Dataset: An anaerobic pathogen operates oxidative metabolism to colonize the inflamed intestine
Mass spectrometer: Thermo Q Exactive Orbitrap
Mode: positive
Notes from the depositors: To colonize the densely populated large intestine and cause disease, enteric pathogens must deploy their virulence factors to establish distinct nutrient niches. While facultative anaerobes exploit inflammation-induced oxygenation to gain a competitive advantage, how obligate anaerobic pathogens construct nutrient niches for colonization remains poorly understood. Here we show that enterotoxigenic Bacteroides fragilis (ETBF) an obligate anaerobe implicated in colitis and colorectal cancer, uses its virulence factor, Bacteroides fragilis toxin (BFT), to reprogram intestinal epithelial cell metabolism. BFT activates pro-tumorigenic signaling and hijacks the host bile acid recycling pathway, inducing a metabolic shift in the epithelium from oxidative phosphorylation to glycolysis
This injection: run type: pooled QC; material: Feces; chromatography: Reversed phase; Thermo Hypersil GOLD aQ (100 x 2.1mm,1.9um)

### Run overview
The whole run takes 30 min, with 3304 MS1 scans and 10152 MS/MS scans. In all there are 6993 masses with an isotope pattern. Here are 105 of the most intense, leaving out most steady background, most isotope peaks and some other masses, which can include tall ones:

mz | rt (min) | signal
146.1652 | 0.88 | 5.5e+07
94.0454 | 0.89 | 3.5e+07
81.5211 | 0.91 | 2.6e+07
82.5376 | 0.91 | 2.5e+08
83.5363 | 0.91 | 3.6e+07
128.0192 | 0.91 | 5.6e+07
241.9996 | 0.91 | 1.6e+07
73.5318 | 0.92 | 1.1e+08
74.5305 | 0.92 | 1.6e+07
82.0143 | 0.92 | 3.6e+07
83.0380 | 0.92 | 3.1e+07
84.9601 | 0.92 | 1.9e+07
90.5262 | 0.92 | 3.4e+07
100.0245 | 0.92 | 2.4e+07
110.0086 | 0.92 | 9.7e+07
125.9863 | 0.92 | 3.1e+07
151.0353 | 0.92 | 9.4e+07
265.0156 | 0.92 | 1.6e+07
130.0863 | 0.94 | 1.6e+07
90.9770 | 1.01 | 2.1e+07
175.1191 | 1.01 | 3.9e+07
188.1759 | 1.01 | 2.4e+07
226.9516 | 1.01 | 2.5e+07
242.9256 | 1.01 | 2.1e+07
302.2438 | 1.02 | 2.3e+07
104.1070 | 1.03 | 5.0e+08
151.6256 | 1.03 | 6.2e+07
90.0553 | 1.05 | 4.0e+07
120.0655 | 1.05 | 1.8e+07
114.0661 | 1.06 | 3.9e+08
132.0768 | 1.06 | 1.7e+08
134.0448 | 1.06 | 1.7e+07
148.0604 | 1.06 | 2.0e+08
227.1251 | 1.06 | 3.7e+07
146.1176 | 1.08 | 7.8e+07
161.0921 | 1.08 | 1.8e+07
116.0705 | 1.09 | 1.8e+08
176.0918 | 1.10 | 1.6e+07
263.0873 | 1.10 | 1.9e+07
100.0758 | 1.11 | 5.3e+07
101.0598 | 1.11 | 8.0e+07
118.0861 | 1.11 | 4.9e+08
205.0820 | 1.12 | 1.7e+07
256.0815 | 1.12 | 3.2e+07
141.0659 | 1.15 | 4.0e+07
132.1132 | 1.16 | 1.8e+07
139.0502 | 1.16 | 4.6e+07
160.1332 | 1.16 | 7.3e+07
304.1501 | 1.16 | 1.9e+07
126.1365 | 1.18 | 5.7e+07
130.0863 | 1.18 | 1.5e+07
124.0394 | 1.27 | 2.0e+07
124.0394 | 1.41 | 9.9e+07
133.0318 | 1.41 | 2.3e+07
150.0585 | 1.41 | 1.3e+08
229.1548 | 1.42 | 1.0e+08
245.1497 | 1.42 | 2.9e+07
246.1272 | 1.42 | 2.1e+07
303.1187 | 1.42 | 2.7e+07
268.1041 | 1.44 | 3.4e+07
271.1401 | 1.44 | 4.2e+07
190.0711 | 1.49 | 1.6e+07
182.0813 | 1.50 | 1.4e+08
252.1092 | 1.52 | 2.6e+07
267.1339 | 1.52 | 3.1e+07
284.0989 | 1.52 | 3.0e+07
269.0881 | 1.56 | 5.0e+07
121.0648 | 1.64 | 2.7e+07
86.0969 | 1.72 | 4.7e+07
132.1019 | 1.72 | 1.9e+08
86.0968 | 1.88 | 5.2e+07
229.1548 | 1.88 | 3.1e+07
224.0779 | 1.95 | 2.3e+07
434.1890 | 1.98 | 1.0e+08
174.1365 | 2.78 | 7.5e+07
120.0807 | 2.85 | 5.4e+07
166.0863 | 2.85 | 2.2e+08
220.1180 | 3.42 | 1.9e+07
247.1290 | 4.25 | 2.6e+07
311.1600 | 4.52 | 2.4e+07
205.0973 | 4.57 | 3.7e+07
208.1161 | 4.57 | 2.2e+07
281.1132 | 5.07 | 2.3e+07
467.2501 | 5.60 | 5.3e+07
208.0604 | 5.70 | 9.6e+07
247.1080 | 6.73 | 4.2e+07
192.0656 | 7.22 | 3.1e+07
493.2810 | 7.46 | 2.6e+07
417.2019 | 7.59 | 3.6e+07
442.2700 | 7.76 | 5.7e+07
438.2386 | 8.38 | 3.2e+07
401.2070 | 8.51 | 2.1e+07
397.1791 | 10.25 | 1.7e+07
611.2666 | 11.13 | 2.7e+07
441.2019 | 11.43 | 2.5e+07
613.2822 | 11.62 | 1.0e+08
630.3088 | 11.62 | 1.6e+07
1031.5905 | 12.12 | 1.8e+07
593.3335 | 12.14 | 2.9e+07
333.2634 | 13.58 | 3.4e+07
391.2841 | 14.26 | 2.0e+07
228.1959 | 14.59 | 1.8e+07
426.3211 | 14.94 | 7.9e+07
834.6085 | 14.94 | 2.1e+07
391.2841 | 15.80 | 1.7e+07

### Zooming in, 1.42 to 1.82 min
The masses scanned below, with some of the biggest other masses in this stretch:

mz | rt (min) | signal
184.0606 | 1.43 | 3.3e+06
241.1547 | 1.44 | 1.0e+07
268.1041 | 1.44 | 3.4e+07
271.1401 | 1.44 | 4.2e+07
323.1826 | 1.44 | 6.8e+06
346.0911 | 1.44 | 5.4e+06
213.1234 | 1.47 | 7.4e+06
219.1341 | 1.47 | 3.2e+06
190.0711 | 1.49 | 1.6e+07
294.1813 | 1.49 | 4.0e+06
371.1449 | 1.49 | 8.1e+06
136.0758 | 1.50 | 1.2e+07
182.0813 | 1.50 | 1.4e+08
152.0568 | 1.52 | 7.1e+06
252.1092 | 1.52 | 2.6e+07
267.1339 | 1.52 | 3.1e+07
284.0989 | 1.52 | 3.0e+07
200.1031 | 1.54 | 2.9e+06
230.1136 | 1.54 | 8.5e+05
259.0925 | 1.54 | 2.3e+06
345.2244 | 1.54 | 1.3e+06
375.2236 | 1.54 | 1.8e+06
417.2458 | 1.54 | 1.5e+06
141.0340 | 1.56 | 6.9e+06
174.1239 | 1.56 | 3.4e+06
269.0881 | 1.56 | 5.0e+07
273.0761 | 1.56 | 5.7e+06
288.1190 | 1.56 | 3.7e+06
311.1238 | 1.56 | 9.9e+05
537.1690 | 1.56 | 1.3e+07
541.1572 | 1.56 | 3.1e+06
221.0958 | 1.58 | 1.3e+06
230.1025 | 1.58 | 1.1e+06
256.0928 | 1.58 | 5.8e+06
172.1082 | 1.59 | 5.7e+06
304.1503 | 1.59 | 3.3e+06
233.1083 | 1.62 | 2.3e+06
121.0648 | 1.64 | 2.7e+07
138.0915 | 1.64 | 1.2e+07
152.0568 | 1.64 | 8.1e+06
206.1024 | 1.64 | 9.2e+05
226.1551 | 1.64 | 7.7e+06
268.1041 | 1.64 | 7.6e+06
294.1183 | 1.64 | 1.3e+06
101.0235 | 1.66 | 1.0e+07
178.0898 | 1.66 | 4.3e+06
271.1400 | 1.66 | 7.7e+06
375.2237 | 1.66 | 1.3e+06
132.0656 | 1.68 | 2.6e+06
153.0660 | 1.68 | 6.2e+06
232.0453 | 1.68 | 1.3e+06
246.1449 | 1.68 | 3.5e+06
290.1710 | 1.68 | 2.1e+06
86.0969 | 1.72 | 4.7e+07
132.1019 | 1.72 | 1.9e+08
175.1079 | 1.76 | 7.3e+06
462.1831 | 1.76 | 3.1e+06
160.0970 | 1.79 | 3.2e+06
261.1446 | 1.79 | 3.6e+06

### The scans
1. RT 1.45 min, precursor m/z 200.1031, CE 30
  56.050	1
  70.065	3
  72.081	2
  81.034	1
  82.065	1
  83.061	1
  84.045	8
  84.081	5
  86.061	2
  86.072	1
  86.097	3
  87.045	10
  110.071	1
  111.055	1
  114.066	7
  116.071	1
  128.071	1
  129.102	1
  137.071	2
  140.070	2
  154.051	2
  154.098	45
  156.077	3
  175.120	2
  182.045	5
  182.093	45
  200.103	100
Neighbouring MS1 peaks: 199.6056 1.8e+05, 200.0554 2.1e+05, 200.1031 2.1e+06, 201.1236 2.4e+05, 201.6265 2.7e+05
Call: Composition C8H14N3O3+; not identified further. (p = 0.99).
Peak assignments:
70.065 C4H8N+ (C4H6N2O3 lost)
72.081 C4H10N+ (C4H4N2O3 lost)
84.045 C4H6NO+ (C4H8N2O2 lost)
84.081 C5H10N+ (C3H4N2O3 lost)
86.061 C4H8NO+ (C4H6N2O2 lost)
86.097 C5H12N+ (C3H2N2O3 lost)
87.045 C4H7O2+ (C4H7N3O lost)
114.066 C4H8N3O+ (C4H6O2 lost)
137.071 C7H9N2O+ (CH5NO2 lost)
140.070 C7H10NO2+ (CH4N2O lost)
154.051 C7H8NO3+ (CH6N2 lost)
154.098 C7H12N3O+ (CH2O2 lost)
156.077 C6H10N3O2+ (C2H4O lost)
182.093 C8H12N3O2+ (H2O lost)
200.103 C8H14N3O3+ (precursor)

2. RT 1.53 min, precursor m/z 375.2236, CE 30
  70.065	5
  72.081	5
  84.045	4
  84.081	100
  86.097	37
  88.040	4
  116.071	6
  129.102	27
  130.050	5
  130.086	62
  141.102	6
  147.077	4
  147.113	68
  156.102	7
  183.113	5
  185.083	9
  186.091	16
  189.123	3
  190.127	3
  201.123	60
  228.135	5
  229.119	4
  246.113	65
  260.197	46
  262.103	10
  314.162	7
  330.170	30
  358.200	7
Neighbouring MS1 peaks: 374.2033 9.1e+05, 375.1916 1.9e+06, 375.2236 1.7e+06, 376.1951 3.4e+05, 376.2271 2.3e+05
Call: [M+H]+ of C16H30N4O6; a weak lead is aspartylisoleucyllysine, CCC(C)C(NC(=O)C(N)CC(=O)O)C(=O)NC(CCCCN)C(=O)O or something close to it. (p = 0.51) Likely class: Polypeptides. The spectrum may be mixed.
Peak assignments:
70.065 C4H8N+
72.081 C4H10N+
84.081 C5H10N+
86.097 C5H12N+
116.071 C5H10NO2+
129.102 C6H13N2O+
130.050 C5H8NO3+
130.086 C6H12NO2+
141.102 C7H13N2O+
147.077 C5H11N2O3+
147.113 C6H15N2O2+
156.102 C8H14NO2+
183.113 C9H15N2O2+ (C7H16N2O4 lost)
185.083 C10H9N4+
186.091 C12H12NO+
201.123 C9H17N2O3+ (C7H14N2O3 lost)
228.135 C10H18N3O3+ (C6H13NO3 lost)
246.113 C14H16NO3+
260.197 C12H26N3O3+ (C4H5NO3 lost)
262.103 C9H16N3O6+ (C7H15N lost)

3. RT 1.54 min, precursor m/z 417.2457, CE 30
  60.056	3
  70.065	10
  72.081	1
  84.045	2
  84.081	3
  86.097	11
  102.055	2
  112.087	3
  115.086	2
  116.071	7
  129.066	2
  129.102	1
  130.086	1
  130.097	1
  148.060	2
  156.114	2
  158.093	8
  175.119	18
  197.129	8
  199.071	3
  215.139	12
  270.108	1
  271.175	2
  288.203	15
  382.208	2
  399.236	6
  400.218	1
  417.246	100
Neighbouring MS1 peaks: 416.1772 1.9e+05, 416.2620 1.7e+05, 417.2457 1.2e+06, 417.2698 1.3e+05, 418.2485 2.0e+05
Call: [M+H]+ of C17H32N6O6; a weak lead is isoleucylglutamylarginine, CCC(C)C(N)C(=O)NC(CCC(=O)O)C(=O)NC(CCCN=C(N)N)C(=O)O or something close to it. (p = 0.52). Likely class: Polypeptides.
Peak assignments:
70.065 C4H8N+
72.081 C4H10N+
84.045 C4H6NO+
84.081 C5H10N+
86.097 C5H12N+
102.055 C4H8NO2+
112.087 C5H10N3+
115.086 C5H11N2O+
116.071 C5H10NO2+
129.066 C5H9N2O2+
129.102 C6H13N2O+
130.086 C6H12NO2+
130.097 C5H12N3O+
148.060 C5H10NO4+
156.114 C7H14N3O+
158.093 C6H12N3O2+
175.119 C6H15N4O2+
197.129 C10H17N2O2+
199.071 C8H11N2O4+
215.139 C10H19N2O3+
270.108 C11H16N3O5+ (C6H17N3O lost)
288.203 C12H26N5O3+ (C5H7NO3 lost)
382.208 C17H28N5O5+ (H2O + NH3 lost)
399.236 C17H31N6O5+ (H2O lost)
400.218 C17H30N5O6+ (NH3 lost)
417.246 C17H33N6O6+ (precursor)

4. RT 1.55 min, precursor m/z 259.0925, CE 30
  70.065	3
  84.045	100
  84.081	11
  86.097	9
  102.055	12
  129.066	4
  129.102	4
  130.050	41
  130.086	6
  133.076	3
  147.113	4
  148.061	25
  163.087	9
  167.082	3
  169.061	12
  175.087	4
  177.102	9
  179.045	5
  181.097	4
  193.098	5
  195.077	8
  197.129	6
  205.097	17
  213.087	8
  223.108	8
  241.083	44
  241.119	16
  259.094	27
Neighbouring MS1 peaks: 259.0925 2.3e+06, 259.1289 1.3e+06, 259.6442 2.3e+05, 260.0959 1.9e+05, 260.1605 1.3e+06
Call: [M+H-H2O]+ of C10H16N2O7; a weak lead is Glu-glu, NC(CCC(=O)O)C(=O)NC(CCC(=O)O)C(=O)O or something close to it. (p = 0.50). Likely class: Carboxylic acids and derivatives.
Peak assignments:
84.045 C4H6NO+ (C6H9NO5 lost)
84.081 C5H10N+ (C5H5NO6 lost)
86.097 C5H12N+ (C5H3NO6 lost)
102.055 C4H8NO2+ (C6H7NO4 lost)
130.050 C5H8NO3+ (C5H7NO3 lost)
130.086 C6H12NO2+ (C4H3NO4 lost)
148.061 C5H10NO4+ (C5H5NO2 lost)
163.087 C9H11N2O+ (CH4O5 lost)
169.061 C7H9N2O3+ (C3H6O3 lost)
179.045 C8H7N2O3+
195.077 C9H11N2O3+ (CH2O2 + H2O lost)
213.087 C9H13N2O4+ (CH2O2 lost)
241.083 C10H13N2O5+ (H2O lost)
259.094 C10H15N2O6+ (precursor)

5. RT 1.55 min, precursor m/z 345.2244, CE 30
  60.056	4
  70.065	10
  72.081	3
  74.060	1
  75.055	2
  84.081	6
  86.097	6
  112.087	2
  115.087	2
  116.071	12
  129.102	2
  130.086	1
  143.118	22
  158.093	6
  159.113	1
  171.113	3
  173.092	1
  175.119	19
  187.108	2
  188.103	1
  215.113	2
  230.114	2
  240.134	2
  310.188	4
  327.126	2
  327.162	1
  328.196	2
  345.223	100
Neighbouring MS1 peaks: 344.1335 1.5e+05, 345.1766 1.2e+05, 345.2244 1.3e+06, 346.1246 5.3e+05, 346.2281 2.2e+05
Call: [M+H]+ of C14H28N6O4; a weak lead is Gly-Ile-Arg, CCC(C)C(NC(=O)CN)C(=O)NC(CCCN=C(N)N)C(=O)O or something close to it. (p = 0.52). Likely class: Polypeptides.
Peak assignments:
70.065 C4H8N+
72.081 C4H10N+
74.060 C3H8NO+
75.055 C2H7N2O+
84.081 C5H10N+
86.097 C5H12N+
112.087 C5H10N3+
115.087 C5H11N2O+
116.071 C5H10NO2+
129.102 C6H13N2O+
130.086 C6H12NO2+
143.118 C7H15N2O+
158.093 C6H12N3O2+ (C8H17N3O2 lost)
159.113 C7H15N2O2+ (C7H14N4O2 lost)
171.113 C8H15N2O2+ (C6H14N4O2 lost)
173.092 C7H13N2O3+ (C7H16N4O lost)
175.119 C6H15N4O2+ (C8H14N2O2 lost)
187.108 C8H15N2O3+ (C6H14N4O lost)
188.103 C7H14N3O3+ (C7H15N3O lost)
215.113 C8H15N4O3+ (C6H14N2O lost)
230.114 C9H16N3O4+ (C5H13N3 lost)
240.134 C11H18N3O3+ (C3H11N3O lost)
310.188 C14H24N5O3+ (H2O + NH3 lost)
345.223 C14H29N6O4+ (precursor)

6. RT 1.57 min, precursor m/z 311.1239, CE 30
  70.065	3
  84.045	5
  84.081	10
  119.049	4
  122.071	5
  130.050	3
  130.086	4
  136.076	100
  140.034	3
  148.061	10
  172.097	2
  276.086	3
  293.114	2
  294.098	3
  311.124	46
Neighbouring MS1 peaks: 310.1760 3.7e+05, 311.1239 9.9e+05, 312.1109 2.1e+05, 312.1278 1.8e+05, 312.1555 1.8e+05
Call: [M+H]+ of C14H18N2O6; a weak lead is tyrosylglutamic acid, NC(Cc1ccc(O)cc1)C(=O)NC(CCC(=O)O)C(=O)O or something close to it. (p = 0.66). Likely class: Carboxylic acids and derivatives.
Peak assignments:
84.045 C4H6NO+
84.081 C5H10N+
130.086 C6H12NO2+ (C8H7NO4 lost)
136.076 C8H10NO+ (C6H9NO5 lost)
148.061 C5H10NO4+ (C9H9NO2 lost)
311.124 C14H19N2O6+ (precursor)

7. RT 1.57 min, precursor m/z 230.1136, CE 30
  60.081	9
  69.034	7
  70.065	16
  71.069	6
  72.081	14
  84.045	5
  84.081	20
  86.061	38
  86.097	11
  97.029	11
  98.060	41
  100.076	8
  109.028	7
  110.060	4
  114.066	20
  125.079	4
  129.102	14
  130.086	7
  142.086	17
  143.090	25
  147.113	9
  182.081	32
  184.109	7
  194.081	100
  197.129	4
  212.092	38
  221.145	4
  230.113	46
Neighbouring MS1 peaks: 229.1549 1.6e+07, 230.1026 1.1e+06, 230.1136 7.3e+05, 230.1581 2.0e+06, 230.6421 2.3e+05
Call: Elutes with scan 5, whose fragments include this mass, so it may be a piece formed before the scan. Going by this scan only: Tentative composition C9H16N3O4+. This ion alone may not settle the call. (p = 0.87) The spectrum may be mixed.
Peak assignments:
60.081 C3H10N+ (C6H6N2O4 lost)
69.034 C4H5O+ (C5H11N3O3 lost)
70.065 C4H8N+ (C5H8N2O4 lost)
72.081 C4H10N+ (C5H6N2O4 lost)
84.045 C4H6NO+ (C5H10N2O3 lost)
84.081 C5H10N+ (C4H6N2O4 lost)
86.061 C4H8NO+ (C5H8N2O3 lost)
86.097 C5H12N+ (C4H4N2O4 lost)
97.029 C5H5O2+ (C4H11N3O2 lost)
98.060 C5H8NO+ (C4H8N2O3 lost)
100.076 C5H10NO+ (C4H6N2O3 lost)
109.028 C6H5O2+ (C3H11N3O2 lost)
114.066 C4H8N3O+ (C5H8O3 lost)
129.102 C6H13N2O+ (C3H3NO3 lost)
130.086 C6H12NO2+ (C3H4N2O2 lost)
142.086 C7H12NO2+ (C2H4N2O2 lost)
147.113 C6H15N2O2+ (C3HNO2 lost)
184.109 C8H14N3O2+ (CH2O2 lost)
230.113 C9H16N3O4+ (precursor)

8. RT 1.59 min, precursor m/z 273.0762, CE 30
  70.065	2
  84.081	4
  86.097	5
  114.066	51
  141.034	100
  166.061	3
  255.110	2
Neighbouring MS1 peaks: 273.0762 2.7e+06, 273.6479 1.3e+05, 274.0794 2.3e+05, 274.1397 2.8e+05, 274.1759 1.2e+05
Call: Neutral losses: C5H8O4 to 141.034. Fragments with one fitting formula: 114.066 C4H8N3O+. No confident formula. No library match.

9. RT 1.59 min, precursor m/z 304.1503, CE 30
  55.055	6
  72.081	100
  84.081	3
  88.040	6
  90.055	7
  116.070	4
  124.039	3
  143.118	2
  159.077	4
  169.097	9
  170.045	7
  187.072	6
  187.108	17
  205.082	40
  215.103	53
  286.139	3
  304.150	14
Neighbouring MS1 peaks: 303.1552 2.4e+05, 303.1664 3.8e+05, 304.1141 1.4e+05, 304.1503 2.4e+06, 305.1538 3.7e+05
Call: Ion C12H22N3O6+, likely [M+H]+ of C12H21N3O6; structure open. (p = 1.00). Likely class: Polypeptides.
Peak assignments:
55.055 C4H7+
72.081 C4H10N+
88.040 C3H6NO2+
90.055 C3H8NO2+
116.070 C5H10NO2+ (C7H12N2O4 lost)
169.097 C8H13N2O2+ (C4H9NO4 lost)
170.045 C7H8NO4+ (C5H14N2O2 lost)
187.072 C7H11N2O4+ (C5H11NO2 lost)
187.108 C8H15N2O3+ (C4H7NO3 lost)
205.082 C7H13N2O5+ (C5H9NO lost)
215.103 C9H15N2O4+ (C3H7NO2 lost)
304.150 C12H22N3O6+ (precursor)

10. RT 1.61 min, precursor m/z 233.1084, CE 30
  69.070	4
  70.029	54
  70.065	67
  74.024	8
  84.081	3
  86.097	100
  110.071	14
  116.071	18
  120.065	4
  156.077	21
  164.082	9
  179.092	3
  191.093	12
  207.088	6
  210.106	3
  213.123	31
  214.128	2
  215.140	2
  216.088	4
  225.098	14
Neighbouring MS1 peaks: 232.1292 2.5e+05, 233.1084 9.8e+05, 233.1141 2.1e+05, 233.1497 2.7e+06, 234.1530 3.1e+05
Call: Fragments with one fitting formula: 156.077 C6H10N3O2+, 116.071 C5H10NO2+, 110.071 C5H8N3+, 86.097 C5H12N+, 74.024 C2H4NO2+, 70.065 C4H8N+, 70.029 C3H4NO+. Possible markers: 86.097 (leucine or isoleucine immonium), 70.065 (proline immonium). No confident formula. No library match. The spectrum may be mixed.

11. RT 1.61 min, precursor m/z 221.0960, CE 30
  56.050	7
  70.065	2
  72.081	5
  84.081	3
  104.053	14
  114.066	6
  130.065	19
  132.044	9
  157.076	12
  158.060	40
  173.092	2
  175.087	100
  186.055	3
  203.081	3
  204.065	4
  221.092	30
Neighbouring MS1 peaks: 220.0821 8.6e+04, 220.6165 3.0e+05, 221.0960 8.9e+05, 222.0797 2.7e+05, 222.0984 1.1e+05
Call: Composition C8H17N2O3S+; not identified further. A better scan would help confirm this.

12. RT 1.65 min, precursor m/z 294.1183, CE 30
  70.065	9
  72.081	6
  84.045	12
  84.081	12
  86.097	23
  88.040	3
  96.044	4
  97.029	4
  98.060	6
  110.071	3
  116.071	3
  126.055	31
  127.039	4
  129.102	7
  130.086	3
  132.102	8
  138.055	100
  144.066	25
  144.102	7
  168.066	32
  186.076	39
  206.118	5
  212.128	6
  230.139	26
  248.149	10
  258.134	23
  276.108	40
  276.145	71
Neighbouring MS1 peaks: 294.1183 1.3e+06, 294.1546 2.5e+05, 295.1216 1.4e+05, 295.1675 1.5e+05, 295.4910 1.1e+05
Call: [M+H]+ of C11H19NO8; best candidate, uncertain: N-Acetylmuramic Acid, CC(=O)NC1C(O)OC(CO)C(O)C1OC(C)C(=O)O. (p = 0.61). Likely class: Organooxygen compounds.
Peak assignments:
70.065 C4H8N+
72.081 C4H10N+
84.045 C4H6NO+
84.081 C5H10N+
86.097 C5H12N+
98.060 C5H8NO+ (C6H12O7 lost)
126.055 C6H8NO2+ (C5H12O6 lost)
127.039 C6H7O3+ (C5H13NO5 lost)
132.102 C6H14NO2+ (C5H6O6 lost)
138.055 C7H8NO2+
144.066 C6H10NO3+ (C5H10O5 lost)
144.102 C7H14NO2+ (C4H6O6 lost)
168.066 C8H10NO3+
186.076 C8H12NO4+ (C3H8O4 lost)
276.108 C11H18NO7+ (H2O lost)
Candidates for C11H19NO8 [M+H]+, with the chance of each:
N-Acetylmuramic Acid, CC(=O)NC1C(O)OC(CO)C(O)C1OC(C)C(=O)O (0.68)
something else (0.32)

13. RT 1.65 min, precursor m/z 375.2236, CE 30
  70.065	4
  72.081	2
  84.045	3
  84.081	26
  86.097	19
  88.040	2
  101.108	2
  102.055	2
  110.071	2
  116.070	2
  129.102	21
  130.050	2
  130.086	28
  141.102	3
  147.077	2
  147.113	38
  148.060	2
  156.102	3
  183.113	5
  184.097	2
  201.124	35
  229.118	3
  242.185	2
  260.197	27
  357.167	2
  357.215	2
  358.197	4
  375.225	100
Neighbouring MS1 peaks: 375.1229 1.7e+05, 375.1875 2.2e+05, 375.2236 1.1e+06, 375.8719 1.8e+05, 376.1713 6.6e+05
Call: [M+H]+ of C16H30N4O6; a weak lead is aspartylisoleucyllysine, CCC(C)C(NC(=O)C(N)CC(=O)O)C(=O)NC(CCCCN)C(=O)O or something close to it. (p = 0.52). Likely class: Polypeptides.
Peak assignments:
70.065 C4H8N+
72.081 C4H10N+
84.045 C4H6NO+
84.081 C5H10N+
86.097 C5H12N+
88.040 C3H6NO2+
101.108 C5H13N2+
102.055 C4H8NO2+
116.070 C5H10NO2+
129.102 C6H13N2O+
130.050 C5H8NO3+
130.086 C6H12NO2+
141.102 C7H13N2O+
147.077 C5H11N2O3+
147.113 C6H15N2O2+
148.060 C5H10NO4+
156.102 C8H14NO2+
183.113 C9H15N2O2+ (C7H16N2O4 lost)
184.097 C9H14NO3+ (C7H17N3O3 lost)
201.124 C9H17N2O3+ (C7H14N2O3 lost)
229.118 C10H17N2O4+ (C6H14N2O2 lost)
260.197 C12H26N3O3+ (C4H5NO3 lost)
358.197 C16H28N3O6+ (NH3 lost)
375.225 C16H31N4O6+ (precursor)
Candidates for C16H30N4O6 [M+H]+, with the chance of each:
aspartylisoleucyllysine, CCC(C)C(NC(=O)C(N)CC(=O)O)C(=O)NC(CCCCN)C(=O)O (0.06)
aspartylleucyllysine, CC(C)CC(NC(=O)C(N)CC(=O)O)C(=O)NC(CCCCN)C(=O)O (0.04)
something else (0.90)

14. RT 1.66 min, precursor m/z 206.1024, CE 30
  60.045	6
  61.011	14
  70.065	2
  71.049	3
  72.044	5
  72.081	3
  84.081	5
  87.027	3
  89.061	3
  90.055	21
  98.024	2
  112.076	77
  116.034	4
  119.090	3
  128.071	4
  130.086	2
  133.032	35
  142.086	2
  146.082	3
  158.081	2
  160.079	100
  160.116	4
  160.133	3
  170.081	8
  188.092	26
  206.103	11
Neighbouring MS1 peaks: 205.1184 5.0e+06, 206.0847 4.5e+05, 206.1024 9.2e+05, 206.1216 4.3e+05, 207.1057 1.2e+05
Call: Ion C8H16NO5+, likely [M+H]+ of C8H15NO5; structure open. The spectrum may be mixed.

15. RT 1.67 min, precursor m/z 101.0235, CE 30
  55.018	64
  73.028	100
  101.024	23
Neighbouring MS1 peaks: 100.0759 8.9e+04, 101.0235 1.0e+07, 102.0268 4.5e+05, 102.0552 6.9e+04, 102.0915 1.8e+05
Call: Composition C4H5O3+; not identified further. (p = 1.00).
Peak assignments:
55.018 C3H3O+ (CH2O2 lost)
73.028 C3H5O2+ (CO lost)
101.024 C4H5O3+ (precursor)

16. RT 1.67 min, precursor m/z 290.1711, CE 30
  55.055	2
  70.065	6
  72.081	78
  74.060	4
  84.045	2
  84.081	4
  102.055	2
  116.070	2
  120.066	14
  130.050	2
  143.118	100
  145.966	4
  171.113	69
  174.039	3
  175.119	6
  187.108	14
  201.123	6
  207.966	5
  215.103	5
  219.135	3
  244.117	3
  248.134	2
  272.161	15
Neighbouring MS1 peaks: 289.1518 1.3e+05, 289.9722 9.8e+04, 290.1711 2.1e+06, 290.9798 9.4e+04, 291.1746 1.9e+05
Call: [M+H]+ of C12H23N3O5; a weak lead is Val-Ala-Thr, CC(NC(=O)C(N)C(C)C)C(=O)NC(C(=O)O)C(C)O or something close to it. (p = 0.56).
Peak assignments:
70.065 C4H8N+
72.081 C4H10N+
120.066 C4H10NO3+ (C8H14N2O2 lost)
143.118 C7H15N2O+ (C5H9NO4 lost)
171.113 C8H15N2O2+ (C4H9NO3 lost)
187.108 C8H15N2O3+ (C4H9NO2 lost)
201.123 C9H17N2O3+ (C3H7NO2 lost)
215.103 C9H15N2O4+ (C3H9NO lost)
272.161 C12H22N3O4+ (H2O lost)

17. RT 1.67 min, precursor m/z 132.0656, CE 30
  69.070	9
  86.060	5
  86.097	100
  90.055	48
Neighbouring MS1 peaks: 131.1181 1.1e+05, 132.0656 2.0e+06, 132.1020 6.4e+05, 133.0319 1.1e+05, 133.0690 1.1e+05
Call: Ion C5H10NO3+, likely [M+H]+ of C5H9NO3; structure open. Much of the strong signal is not assigned to this ion.

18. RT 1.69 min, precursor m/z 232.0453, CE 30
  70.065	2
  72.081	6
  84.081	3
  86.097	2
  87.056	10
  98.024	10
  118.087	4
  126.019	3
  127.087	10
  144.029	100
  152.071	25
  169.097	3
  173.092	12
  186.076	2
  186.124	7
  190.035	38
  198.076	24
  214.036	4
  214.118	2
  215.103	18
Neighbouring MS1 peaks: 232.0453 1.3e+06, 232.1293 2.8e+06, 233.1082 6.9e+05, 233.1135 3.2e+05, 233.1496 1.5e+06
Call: Ion C8H10NO7+, likely [M+H]+ of C8H9NO7; structure open. (p = 0.81) Likely class: Carboxylic acids and derivatives. The spectrum may be mixed.
Peak assignments:
98.024 C4H4NO2+ (C4H6O5 lost)
144.029 C5H6NO4+ (C3H4O3 lost)
190.035 C6H8NO6+ (C2H2O lost)

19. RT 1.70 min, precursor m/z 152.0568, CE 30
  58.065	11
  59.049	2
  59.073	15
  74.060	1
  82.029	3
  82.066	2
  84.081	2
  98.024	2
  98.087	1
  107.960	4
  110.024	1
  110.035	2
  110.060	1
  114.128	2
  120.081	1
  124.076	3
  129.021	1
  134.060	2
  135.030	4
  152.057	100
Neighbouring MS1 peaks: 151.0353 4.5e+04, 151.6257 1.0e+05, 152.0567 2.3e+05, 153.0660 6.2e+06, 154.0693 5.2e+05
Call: Tentative composition C5H6N5O+.

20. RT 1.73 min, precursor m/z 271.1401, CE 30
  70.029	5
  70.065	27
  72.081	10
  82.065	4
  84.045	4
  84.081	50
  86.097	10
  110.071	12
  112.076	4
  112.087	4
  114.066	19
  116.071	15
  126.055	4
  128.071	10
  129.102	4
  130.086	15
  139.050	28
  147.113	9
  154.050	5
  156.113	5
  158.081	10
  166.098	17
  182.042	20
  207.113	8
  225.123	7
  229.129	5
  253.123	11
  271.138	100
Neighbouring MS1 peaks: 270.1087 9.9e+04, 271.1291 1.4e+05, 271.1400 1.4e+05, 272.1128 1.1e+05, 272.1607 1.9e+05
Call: Fragments with one fitting formula: 166.098 C8H12N3O+, 158.081 C7H12NO3+, 156.113 C7H14N3O+, 154.050 C7H8NO3+, 147.113 C6H15N2O2+, 139.050 C6H7N2O2+, 130.086 C6H12NO2+, 129.102 C6H13N2O+, 128.071 C6H10NO2+, 126.055 C6H8NO2+, 116.071 C5H10NO2+, 114.066 C4H8N3O+, 112.087 C5H10N3+, 112.076 C6H10NO+, 110.071 C5H8N3+, 84.081 C5H10N+, 84.045 C4H6NO+, 82.065 C5H8N+, 72.081 C4H10N+, 70.065 C4H8N+, 70.029 C3H4NO+. Possible markers: 110.071 (histidine immonium), 84.081 (lysine or pipecolate immonium), 70.065 (proline immonium). No confident formula. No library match. The spectrum may be mixed.

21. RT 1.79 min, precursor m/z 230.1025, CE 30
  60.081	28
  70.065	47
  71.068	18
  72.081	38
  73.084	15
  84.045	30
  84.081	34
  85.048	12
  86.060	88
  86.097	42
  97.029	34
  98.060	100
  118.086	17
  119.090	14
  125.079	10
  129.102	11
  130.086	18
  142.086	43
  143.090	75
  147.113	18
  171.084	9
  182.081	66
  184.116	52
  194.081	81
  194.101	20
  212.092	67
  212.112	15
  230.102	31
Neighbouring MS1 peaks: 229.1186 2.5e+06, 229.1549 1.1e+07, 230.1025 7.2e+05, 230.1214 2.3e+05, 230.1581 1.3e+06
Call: Tentative composition C10H16NO5+. (p = 0.74) The spectrum may be mixed.
Peak assignments:
60.081 C3H10N+ (C7H6O5 lost)
70.065 C4H8N+ (C6H8O5 lost)
72.081 C4H10N+ (C6H6O5 lost)
84.045 C4H6NO+ (C6H10O4 lost)
84.081 C5H10N+ (C5H6O5 lost)
86.060 C4H8NO+ (C6H8O4 lost)
86.097 C5H12N+ (C5H4O5 lost)
97.029 C5H5O2+ (C5H11NO3 lost)
98.060 C5H8NO+ (C5H8O4 lost)
118.086 C5H12NO2+ (C5H4O3 lost)
130.086 C6H12NO2+ (C4H4O3 lost)
142.086 C7H12NO2+ (C3H4O3 lost)
182.081 C9H12NO3+ (CH4O2 lost)
194.081 C10H12NO3+ (2 H2O lost)
212.092 C10H14NO4+ (H2O lost)
230.102 C10H16NO5+ (precursor)

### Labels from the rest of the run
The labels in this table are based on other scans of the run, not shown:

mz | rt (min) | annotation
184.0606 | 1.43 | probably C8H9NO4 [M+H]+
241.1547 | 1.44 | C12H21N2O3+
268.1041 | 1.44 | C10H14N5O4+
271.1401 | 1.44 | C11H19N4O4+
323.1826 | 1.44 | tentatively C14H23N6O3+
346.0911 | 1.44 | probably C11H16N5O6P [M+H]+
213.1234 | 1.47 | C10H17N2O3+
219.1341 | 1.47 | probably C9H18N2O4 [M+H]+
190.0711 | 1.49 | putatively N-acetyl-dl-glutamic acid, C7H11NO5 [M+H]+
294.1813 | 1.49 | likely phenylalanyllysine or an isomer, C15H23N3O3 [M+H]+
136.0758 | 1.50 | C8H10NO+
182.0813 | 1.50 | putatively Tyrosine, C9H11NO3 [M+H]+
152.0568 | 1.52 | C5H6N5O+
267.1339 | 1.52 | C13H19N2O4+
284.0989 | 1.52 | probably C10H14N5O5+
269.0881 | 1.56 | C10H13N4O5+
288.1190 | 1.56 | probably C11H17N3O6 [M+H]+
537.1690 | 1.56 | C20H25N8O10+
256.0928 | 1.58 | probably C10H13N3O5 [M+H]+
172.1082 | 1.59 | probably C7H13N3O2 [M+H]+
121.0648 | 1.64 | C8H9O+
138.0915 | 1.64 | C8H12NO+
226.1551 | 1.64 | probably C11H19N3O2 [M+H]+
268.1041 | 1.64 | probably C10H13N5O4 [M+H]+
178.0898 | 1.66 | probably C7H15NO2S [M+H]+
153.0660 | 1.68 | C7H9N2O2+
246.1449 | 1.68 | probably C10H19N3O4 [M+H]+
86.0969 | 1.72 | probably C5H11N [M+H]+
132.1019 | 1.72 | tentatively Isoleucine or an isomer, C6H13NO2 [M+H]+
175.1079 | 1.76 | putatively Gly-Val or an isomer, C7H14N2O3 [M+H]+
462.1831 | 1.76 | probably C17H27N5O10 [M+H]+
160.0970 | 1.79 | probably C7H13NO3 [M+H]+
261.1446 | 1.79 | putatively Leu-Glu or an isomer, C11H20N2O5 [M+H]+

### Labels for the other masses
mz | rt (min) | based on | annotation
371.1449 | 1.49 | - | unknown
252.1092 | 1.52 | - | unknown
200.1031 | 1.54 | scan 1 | C8H14N3O3+
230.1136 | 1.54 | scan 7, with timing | C9H16N3O4+, probably an in-source fragment of the molecule that gives 345.2244 (tentatively Gly-Ile-Arg or an isomer)
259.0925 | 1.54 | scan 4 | tentatively Glu-glu or an isomer, C10H16N2O7 [M+H-H2O]+
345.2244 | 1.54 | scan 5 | tentatively Gly-Ile-Arg or an isomer, C14H28N6O4 [M+H]+
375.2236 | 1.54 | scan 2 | tentatively aspartylisoleucyllysine or an isomer, C16H30N4O6 [M+H]+ (the spectrum may be mixed)
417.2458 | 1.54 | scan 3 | tentatively isoleucylglutamylarginine or an isomer, C17H32N6O6 [M+H]+
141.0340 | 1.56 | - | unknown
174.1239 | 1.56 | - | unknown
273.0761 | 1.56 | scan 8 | unknown
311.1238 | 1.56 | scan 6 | tentatively tyrosylglutamic acid or an isomer, C14H18N2O6 [M+H]+
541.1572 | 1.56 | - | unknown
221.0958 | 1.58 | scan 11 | probably C8H17N2O3S+
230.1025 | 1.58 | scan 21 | tentatively C10H16NO5+ (the spectrum may be mixed)
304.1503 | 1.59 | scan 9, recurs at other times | probably C12H21N3O6 [M+H]+ (perhaps background, or a peak's tail)
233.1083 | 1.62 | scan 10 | unknown
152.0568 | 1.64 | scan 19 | tentatively C5H6N5O+
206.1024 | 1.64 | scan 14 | probably C8H15NO5 [M+H]+ (the spectrum may be mixed)
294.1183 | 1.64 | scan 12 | tentatively N-Acetylmuramic Acid, C11H19NO8 [M+H]+
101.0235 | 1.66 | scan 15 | C4H5O3+
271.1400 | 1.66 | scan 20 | unknown
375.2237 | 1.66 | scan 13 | tentatively aspartylisoleucyllysine or an isomer, C16H30N4O6 [M+H]+
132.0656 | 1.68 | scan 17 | probably C5H9NO3 [M+H]+ (the spectrum may be mixed)
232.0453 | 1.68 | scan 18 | probably C8H9NO7 [M+H]+ (the spectrum may be mixed)
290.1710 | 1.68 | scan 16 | tentatively Val-Ala-Thr or an isomer, C12H23N3O5 [M+H]+

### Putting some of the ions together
- At 1.54 min, 2 masses probably come from one molecule, tentatively Gly-Ile-Arg or an isomer (C14H28N6O4): 345.2244 [M+H]+ and 230.1136 fragment.